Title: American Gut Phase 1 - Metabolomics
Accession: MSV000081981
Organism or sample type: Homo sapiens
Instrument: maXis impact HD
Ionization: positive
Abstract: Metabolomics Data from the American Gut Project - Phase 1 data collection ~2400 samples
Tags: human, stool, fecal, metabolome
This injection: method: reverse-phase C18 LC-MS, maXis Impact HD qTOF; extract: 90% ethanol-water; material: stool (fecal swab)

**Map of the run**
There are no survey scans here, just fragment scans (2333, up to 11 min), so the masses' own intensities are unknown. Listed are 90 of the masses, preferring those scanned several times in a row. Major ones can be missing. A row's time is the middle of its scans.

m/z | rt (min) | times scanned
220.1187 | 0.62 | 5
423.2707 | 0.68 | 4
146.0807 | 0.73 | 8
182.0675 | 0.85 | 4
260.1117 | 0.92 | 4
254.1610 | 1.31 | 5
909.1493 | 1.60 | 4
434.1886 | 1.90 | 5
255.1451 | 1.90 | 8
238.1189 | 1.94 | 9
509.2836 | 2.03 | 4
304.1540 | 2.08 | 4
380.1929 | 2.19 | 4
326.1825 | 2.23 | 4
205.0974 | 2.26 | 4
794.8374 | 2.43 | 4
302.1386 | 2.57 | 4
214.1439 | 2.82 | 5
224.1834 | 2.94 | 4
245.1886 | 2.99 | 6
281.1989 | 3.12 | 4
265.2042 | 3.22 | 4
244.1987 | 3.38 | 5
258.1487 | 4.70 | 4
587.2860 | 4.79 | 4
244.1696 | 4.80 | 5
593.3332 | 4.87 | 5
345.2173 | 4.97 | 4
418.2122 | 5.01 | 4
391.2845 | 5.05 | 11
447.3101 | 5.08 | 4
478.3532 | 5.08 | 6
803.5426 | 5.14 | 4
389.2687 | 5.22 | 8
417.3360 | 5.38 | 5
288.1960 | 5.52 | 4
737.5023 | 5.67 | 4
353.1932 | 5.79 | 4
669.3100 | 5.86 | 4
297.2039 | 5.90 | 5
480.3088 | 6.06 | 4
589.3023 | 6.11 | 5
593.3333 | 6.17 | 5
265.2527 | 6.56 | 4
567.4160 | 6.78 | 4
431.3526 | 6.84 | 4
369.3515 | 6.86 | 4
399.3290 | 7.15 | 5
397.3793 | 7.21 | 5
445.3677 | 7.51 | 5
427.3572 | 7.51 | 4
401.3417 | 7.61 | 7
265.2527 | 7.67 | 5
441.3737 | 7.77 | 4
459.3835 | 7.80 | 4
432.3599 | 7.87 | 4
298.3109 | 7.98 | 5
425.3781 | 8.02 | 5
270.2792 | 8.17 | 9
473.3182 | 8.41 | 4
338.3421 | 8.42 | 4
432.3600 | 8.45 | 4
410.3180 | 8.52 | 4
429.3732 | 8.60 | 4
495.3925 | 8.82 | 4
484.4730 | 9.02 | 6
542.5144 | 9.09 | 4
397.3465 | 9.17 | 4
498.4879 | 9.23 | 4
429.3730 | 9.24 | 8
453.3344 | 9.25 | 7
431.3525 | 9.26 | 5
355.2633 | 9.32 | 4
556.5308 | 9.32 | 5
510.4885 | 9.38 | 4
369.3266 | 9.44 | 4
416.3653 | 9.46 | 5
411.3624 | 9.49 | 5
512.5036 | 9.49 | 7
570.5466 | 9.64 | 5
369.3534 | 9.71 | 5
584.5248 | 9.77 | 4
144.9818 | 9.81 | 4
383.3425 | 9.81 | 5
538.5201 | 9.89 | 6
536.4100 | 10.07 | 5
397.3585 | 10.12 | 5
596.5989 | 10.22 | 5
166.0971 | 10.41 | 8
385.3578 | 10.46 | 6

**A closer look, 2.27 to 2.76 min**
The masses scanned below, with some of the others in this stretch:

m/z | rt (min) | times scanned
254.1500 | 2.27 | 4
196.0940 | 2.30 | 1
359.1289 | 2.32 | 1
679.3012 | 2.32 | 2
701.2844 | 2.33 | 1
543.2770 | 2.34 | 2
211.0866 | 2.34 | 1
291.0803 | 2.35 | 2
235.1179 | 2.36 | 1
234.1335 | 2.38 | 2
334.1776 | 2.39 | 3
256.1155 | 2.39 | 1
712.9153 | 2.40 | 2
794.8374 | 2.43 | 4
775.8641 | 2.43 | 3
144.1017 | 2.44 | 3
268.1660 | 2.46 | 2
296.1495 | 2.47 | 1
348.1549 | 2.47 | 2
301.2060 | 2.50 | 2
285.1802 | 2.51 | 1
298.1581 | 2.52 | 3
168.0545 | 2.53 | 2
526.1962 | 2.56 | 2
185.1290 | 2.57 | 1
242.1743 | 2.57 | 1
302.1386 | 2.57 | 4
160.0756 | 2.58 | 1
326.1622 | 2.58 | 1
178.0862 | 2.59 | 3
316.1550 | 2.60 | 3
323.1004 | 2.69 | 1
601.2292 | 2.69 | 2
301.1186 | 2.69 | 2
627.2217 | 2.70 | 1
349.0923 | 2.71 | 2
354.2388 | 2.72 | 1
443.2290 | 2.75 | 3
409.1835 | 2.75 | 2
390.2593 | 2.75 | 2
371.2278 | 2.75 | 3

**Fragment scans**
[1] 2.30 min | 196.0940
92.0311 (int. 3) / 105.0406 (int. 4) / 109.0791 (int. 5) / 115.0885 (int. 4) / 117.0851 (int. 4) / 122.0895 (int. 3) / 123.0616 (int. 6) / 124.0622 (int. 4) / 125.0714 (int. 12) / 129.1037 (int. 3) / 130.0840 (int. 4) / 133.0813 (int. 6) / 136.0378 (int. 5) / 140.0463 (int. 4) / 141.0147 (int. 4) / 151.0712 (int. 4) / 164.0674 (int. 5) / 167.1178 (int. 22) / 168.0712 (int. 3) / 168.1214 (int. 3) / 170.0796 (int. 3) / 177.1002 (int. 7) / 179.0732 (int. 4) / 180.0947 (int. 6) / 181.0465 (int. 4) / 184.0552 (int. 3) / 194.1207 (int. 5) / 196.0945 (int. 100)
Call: Ion formula probably C8H15NNaO3+. This ion alone may not settle the call.

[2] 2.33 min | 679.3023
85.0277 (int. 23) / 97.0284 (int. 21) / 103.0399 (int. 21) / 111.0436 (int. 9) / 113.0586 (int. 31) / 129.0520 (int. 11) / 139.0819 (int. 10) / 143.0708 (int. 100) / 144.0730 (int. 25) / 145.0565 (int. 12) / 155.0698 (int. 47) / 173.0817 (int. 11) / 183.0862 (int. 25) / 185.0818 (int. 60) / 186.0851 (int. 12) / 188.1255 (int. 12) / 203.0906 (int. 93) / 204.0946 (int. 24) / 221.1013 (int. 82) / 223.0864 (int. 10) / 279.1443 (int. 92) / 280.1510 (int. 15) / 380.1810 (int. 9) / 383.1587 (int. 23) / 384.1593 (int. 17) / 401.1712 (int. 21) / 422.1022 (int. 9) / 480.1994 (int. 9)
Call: C27H51O19+; most likely C27H50O19 as [M+H]+. No structure assigned.
Peaks: m/z 85.0277 C4H5O2+; m/z 97.0284 C5H5O2+; m/z 111.0436 C6H7O2+; m/z 143.0708 C7H11O3+; m/z 155.0698 C8H11O3+; m/z 183.0862 C6H15O6+; m/z 203.0906 C9H15O5+; m/z 221.1013 C9H17O6+; m/z 279.1443 C12H23O7+

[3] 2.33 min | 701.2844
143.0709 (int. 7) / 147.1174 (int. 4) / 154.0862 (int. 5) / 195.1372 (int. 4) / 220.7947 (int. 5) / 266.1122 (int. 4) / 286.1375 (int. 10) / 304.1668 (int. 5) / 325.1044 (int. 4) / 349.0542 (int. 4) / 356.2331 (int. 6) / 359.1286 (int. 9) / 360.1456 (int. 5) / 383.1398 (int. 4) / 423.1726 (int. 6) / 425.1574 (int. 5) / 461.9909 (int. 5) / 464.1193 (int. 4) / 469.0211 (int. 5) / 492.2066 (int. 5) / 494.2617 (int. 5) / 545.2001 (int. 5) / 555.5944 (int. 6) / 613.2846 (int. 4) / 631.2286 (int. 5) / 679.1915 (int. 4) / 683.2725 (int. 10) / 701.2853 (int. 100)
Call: Appears at about the same time as scan 2, and the two masses fit one molecule, C27H50O19, as [M+H]+ there and [M+Na]+ here. So this ion is probably C27H50NaO19+.

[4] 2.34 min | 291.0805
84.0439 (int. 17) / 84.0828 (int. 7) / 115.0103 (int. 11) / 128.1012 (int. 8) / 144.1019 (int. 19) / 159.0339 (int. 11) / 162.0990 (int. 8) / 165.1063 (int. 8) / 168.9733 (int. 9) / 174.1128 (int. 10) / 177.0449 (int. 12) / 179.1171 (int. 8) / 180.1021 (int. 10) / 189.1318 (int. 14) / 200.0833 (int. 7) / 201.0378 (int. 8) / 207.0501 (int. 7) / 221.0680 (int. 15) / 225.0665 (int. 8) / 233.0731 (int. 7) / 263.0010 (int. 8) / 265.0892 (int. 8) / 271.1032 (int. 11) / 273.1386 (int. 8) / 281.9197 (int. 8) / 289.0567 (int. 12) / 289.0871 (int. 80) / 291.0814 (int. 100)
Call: Low-mass fragments fit 84.0439 C4H6NO+. No confident formula. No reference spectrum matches.

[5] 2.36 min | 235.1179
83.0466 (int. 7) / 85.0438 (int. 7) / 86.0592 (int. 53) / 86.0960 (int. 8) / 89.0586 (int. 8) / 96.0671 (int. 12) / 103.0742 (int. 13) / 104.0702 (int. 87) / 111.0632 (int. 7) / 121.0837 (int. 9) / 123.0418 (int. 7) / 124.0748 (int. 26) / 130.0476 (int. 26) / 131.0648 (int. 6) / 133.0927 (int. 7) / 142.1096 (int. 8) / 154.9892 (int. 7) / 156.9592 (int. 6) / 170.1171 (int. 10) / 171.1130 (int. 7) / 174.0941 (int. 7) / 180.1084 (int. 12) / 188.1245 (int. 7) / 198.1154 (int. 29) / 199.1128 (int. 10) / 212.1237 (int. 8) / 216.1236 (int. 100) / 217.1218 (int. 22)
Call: Low-mass fragments fit 171.1130 C8H15N2O2+, 104.0702 C4H10NO2+, 86.0960 C5H12N+. No confident formula. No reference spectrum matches.

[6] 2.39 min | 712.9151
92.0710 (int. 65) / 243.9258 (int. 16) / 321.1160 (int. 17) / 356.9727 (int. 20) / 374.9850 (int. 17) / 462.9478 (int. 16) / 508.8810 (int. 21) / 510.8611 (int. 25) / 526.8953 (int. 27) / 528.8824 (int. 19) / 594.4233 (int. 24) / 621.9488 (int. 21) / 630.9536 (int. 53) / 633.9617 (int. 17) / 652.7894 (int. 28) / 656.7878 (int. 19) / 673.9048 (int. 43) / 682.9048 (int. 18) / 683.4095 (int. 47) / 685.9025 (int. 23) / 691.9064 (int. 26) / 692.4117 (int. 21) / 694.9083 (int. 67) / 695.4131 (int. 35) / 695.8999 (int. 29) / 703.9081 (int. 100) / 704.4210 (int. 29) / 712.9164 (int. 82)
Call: Losses from the precursor: HCN to 685.9025, CH2O to 682.9048. Low-mass fragments fit 92.0710 C3H10NO2+. No confident formula. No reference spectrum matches.

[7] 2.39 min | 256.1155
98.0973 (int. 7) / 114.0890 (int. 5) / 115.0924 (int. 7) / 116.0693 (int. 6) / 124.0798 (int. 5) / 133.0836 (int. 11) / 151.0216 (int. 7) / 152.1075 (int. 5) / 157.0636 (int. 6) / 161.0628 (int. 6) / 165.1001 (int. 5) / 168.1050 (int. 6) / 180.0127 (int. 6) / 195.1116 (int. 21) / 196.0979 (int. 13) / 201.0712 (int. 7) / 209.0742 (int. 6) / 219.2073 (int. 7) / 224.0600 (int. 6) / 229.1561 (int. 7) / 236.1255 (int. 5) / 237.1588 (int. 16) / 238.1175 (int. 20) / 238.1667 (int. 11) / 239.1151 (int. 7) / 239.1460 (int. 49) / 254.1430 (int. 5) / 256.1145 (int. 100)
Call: Composition C10H19NNaO5+; not identified further. This ion alone may not settle the call.

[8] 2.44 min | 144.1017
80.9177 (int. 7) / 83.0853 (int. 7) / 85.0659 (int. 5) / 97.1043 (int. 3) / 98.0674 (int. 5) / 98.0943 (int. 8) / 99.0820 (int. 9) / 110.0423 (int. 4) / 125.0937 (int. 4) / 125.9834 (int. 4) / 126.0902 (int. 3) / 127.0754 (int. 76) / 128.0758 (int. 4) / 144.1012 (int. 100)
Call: Composition C7H14NO2+; not identified further. A better scan would help confirm this.
Peaks: m/z 83.0853 C6H11+ (loss of CH3NO2); m/z 126.0902 C7H12NO+ (loss of H2O); m/z 127.0754 C7H11O2+ (loss of NH3); m/z 144.1012 C7H14NO2+ (precursor)

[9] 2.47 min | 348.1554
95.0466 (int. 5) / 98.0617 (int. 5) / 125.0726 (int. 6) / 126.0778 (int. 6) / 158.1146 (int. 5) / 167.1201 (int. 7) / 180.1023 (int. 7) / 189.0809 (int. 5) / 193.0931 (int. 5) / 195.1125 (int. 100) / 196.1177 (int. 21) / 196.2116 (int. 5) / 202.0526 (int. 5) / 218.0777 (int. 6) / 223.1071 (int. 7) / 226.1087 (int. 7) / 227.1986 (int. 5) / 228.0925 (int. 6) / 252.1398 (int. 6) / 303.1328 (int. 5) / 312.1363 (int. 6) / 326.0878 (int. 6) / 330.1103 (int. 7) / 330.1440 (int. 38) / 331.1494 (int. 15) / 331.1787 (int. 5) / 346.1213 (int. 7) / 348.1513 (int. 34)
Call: Ion formula probably C17H22N3O5+.
Peaks: m/z 180.1023 C10H14NO2+ (loss of C7H8N2O3); m/z 195.1125 C10H15N2O2+ (loss of C7H7NO3); m/z 218.0777 C7H12N3O5+ (loss of C10H10); m/z 223.1071 C11H15N2O3+ (loss of C6H7NO2); m/z 303.1328 C16H19N2O4+ (loss of CH3NO); m/z 330.1440 C17H20N3O4+ (loss of H2O); m/z 348.1513 C17H22N3O5+ (precursor)

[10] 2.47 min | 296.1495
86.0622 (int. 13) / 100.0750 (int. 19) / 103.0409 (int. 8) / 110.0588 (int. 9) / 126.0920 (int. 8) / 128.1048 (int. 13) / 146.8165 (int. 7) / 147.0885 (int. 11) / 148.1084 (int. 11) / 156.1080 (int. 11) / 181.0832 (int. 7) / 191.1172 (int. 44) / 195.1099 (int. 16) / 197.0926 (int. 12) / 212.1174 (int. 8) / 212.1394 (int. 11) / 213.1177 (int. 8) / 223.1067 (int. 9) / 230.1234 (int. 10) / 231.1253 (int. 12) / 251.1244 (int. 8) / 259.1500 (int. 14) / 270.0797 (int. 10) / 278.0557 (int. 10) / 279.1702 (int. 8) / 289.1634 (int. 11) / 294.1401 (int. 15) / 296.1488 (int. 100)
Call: Low-mass fragments fit 148.1084 C5H14N3O2+. No confident formula. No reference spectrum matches.

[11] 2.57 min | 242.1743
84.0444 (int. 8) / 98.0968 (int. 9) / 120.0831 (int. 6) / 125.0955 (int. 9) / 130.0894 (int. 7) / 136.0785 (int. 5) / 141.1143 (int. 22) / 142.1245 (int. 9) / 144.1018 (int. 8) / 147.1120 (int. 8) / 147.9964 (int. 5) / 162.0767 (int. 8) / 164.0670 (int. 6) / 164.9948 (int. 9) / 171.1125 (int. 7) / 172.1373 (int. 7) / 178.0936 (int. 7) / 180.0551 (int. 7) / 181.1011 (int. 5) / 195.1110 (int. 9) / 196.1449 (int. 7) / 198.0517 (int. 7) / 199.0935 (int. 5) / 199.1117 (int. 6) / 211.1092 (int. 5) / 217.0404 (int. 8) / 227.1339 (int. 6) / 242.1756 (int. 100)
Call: Low-mass fragments fit 171.1125 C8H15N2O2+, 144.1018 C7H14NO2+, 98.0968 C6H12N+, 84.0444 C4H6NO+. No confident formula. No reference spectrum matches.

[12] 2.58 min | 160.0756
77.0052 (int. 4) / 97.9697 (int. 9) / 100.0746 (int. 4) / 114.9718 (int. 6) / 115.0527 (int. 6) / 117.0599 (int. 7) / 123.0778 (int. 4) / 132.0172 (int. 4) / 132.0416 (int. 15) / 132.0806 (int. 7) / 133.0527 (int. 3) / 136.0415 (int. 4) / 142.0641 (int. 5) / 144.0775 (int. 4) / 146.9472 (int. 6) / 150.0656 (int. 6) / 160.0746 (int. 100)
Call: C10H10NO+; most likely C10H9NO as [M+H]+. No structure assigned.

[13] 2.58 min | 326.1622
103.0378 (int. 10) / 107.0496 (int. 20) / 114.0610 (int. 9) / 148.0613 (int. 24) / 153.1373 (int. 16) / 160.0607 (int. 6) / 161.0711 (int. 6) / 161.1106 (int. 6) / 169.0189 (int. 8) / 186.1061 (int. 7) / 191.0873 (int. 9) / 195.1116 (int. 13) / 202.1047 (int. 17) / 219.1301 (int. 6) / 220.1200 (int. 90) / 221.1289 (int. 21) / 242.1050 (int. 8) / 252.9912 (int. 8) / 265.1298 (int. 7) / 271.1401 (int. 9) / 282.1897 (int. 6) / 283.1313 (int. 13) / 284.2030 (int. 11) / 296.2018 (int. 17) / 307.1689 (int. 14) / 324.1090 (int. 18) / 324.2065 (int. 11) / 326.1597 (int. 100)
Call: Low-mass fragments fit 148.0613 C6H6N5+, 107.0496 C7H7O+. No confident formula. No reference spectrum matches.

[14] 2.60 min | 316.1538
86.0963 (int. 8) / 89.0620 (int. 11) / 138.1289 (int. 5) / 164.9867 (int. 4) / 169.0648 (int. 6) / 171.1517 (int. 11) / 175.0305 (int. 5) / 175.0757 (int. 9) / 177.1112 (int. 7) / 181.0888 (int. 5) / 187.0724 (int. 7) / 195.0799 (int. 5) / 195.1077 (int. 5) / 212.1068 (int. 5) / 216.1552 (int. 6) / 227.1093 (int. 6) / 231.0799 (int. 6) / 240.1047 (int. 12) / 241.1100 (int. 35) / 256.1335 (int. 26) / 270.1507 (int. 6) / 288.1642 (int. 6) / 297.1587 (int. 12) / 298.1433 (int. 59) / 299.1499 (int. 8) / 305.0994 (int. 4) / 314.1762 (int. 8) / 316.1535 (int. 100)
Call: Tentatively oxycodone, COc1ccc2c3c1OC1C(=O)CCC4(O)C(C2)N(C)CCC314 (C18H21NO4, [M+H]+).
Possible structures for C18H21NO4 [M+H]+ (probability): oxycodone, COc1ccc2c3c1OC1C(=O)CCC4(O)C(C2)N(C)CCC314 58%; CN1CCCC23c4c5ccc(O)c4OC2C(=O)CCC3(O)C1C5 7%; CN1CCC23c4c5ccc(CO)c4OC2C(=O)CCC3(O)C1C5 4%; CC1CN(C)C2Cc3ccc(O)c4c3C13C(O4)C(=O)CCC23O 4%; not listed 27%
Peaks: m/z 86.0963 C5H12N+; m/z 169.0648 C12H9O+ (loss of C6H13NO3); m/z 175.0757 C11H11O2+ (loss of C7H11NO2); m/z 195.0799 C14H11O+ (loss of C4H11NO3); m/z 212.1068 C14H14NO+ (loss of C4H8O3); m/z 231.0799 C17H11O+; m/z 241.1100 C15H15NO2+•; m/z 256.1335 C16H18NO2+ (loss of C2H4O2); m/z 298.1433 C18H20NO3+ (loss of H2O); m/z 316.1535 C18H22NO4+ (precursor)

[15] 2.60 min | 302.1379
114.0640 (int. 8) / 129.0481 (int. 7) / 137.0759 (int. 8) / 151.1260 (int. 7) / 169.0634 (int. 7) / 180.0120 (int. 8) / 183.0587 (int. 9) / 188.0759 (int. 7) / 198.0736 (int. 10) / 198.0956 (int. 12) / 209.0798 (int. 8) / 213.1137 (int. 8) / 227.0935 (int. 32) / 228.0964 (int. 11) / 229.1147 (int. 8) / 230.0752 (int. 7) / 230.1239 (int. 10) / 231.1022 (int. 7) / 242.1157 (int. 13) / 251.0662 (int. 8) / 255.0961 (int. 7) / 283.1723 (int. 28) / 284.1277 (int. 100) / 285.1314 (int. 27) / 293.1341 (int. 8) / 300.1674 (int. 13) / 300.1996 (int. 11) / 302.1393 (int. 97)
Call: Likely Oxymorphone, CN1CCC23c4c5ccc(O)c4OC2C(=O)CCC3(O)C1C5 or a close isomer (C17H19NO4, [M+H]+).
Peaks: m/z 209.0798 C11H13O4+ (loss of C6H7N); m/z 227.0935 C14H13NO2+•; m/z 231.1022 C14H15O3+ (loss of C3H5NO); m/z 284.1277 C17H18NO3+ (loss of H2O); m/z 302.1393 C17H20NO4+ (precursor)

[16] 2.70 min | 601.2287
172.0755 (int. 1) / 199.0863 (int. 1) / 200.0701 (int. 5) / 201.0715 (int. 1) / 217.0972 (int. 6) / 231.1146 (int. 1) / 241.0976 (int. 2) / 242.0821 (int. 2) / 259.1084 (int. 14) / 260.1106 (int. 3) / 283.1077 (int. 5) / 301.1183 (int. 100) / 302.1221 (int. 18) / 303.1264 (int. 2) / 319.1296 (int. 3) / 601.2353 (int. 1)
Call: C32H33N4O8+; most likely C16H16N2O4 as [2M+H]+. No structure assigned. This ion alone may not settle the call.
Peaks: m/z 200.0701 C12H10NO2+; m/z 217.0972 C12H13N2O2+; m/z 259.1084 C14H15N2O3+; m/z 283.1077 C16H15N2O3+; m/z 301.1183 C16H17N2O4+; m/z 601.2353 C32H33N4O8+ (precursor)

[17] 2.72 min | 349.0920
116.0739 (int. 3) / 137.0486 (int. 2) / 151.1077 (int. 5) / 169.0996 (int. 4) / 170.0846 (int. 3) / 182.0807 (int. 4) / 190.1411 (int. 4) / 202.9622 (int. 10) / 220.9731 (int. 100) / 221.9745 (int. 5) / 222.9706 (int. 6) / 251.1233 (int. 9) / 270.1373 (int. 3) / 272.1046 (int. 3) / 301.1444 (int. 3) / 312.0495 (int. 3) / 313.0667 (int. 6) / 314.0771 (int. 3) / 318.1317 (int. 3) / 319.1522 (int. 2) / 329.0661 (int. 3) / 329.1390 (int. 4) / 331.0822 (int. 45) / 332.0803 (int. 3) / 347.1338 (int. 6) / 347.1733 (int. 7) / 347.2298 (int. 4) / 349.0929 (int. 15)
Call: Losses from the precursor: H2O to 331.0822. Low-mass fragments fit 151.1077 C5H15N2O3+. No confident formula. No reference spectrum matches.

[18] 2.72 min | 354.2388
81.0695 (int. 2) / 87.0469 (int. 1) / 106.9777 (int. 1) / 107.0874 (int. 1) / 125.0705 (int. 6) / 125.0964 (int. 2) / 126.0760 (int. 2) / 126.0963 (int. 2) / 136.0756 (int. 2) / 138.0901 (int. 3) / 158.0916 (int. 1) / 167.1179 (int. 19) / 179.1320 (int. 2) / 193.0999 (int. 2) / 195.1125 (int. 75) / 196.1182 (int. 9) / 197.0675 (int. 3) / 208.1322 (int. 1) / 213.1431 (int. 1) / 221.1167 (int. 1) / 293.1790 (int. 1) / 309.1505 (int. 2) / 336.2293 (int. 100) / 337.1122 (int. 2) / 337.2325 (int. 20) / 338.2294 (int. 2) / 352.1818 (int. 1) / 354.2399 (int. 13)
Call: C18H32N3O4+; most likely C18H31N3O4 as [M+H]+. No structure assigned.

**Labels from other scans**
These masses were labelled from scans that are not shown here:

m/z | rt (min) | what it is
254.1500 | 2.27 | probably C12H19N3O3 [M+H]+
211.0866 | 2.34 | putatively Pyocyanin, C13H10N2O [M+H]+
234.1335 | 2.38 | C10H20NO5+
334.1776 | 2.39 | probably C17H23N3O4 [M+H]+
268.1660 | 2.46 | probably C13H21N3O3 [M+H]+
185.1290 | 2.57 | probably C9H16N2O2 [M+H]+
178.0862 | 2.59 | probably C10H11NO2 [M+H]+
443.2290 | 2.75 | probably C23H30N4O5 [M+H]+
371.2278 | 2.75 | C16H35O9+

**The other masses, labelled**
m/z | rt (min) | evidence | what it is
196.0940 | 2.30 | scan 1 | tentatively C8H15NNaO3+
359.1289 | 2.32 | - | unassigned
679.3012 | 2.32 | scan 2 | probably C27H50O19 [M+H]+
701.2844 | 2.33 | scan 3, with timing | probably [M+Na]+ of the molecule that gives 679.3012 (C27H50O19)
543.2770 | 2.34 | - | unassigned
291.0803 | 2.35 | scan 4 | unassigned
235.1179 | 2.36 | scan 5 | unassigned
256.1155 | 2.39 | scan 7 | probably C10H19NNaO5+
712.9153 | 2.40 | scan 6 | unassigned
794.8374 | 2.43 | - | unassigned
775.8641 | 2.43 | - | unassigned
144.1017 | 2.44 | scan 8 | probably C7H14NO2+
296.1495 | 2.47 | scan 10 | unassigned
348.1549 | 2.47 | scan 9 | tentatively C17H22N3O5+
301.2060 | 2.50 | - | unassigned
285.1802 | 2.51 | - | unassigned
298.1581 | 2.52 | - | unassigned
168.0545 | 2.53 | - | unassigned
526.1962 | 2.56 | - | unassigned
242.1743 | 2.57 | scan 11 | unassigned
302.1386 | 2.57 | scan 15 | likely Oxymorphone or an isomer, C17H19NO4 [M+H]+
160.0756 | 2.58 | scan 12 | probably C10H9NO [M+H]+
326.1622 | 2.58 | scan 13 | unassigned
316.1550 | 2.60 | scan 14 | tentatively oxycodone, C18H21NO4 [M+H]+
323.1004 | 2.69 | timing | probably [M+Na]+ of the molecule that gives 601.2292 (C16H16N2O4)
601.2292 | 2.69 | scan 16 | probably C16H16N2O4 [2M+H]+
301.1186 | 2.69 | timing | probably [M+H]+ of the molecule that gives 601.2292 (C16H16N2O4)
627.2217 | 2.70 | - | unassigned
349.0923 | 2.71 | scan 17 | unassigned
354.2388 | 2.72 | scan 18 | probably C18H31N3O4 [M+H]+
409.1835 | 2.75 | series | probably an ethoxylated polymer, one of a series 44.026 Da apart in neutral mass
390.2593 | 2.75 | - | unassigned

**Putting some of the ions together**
- At 2.32 min, 2 masses probably come from one molecule, C27H50O19: 679.3012 [M+H]+ and 701.2844 [M+Na]+.
- At 2.69 min, 3 masses probably come from one molecule, C16H16N2O4: 601.2292 [2M+H]+, 301.1186 [M+H]+ and 323.1004 [M+Na]+.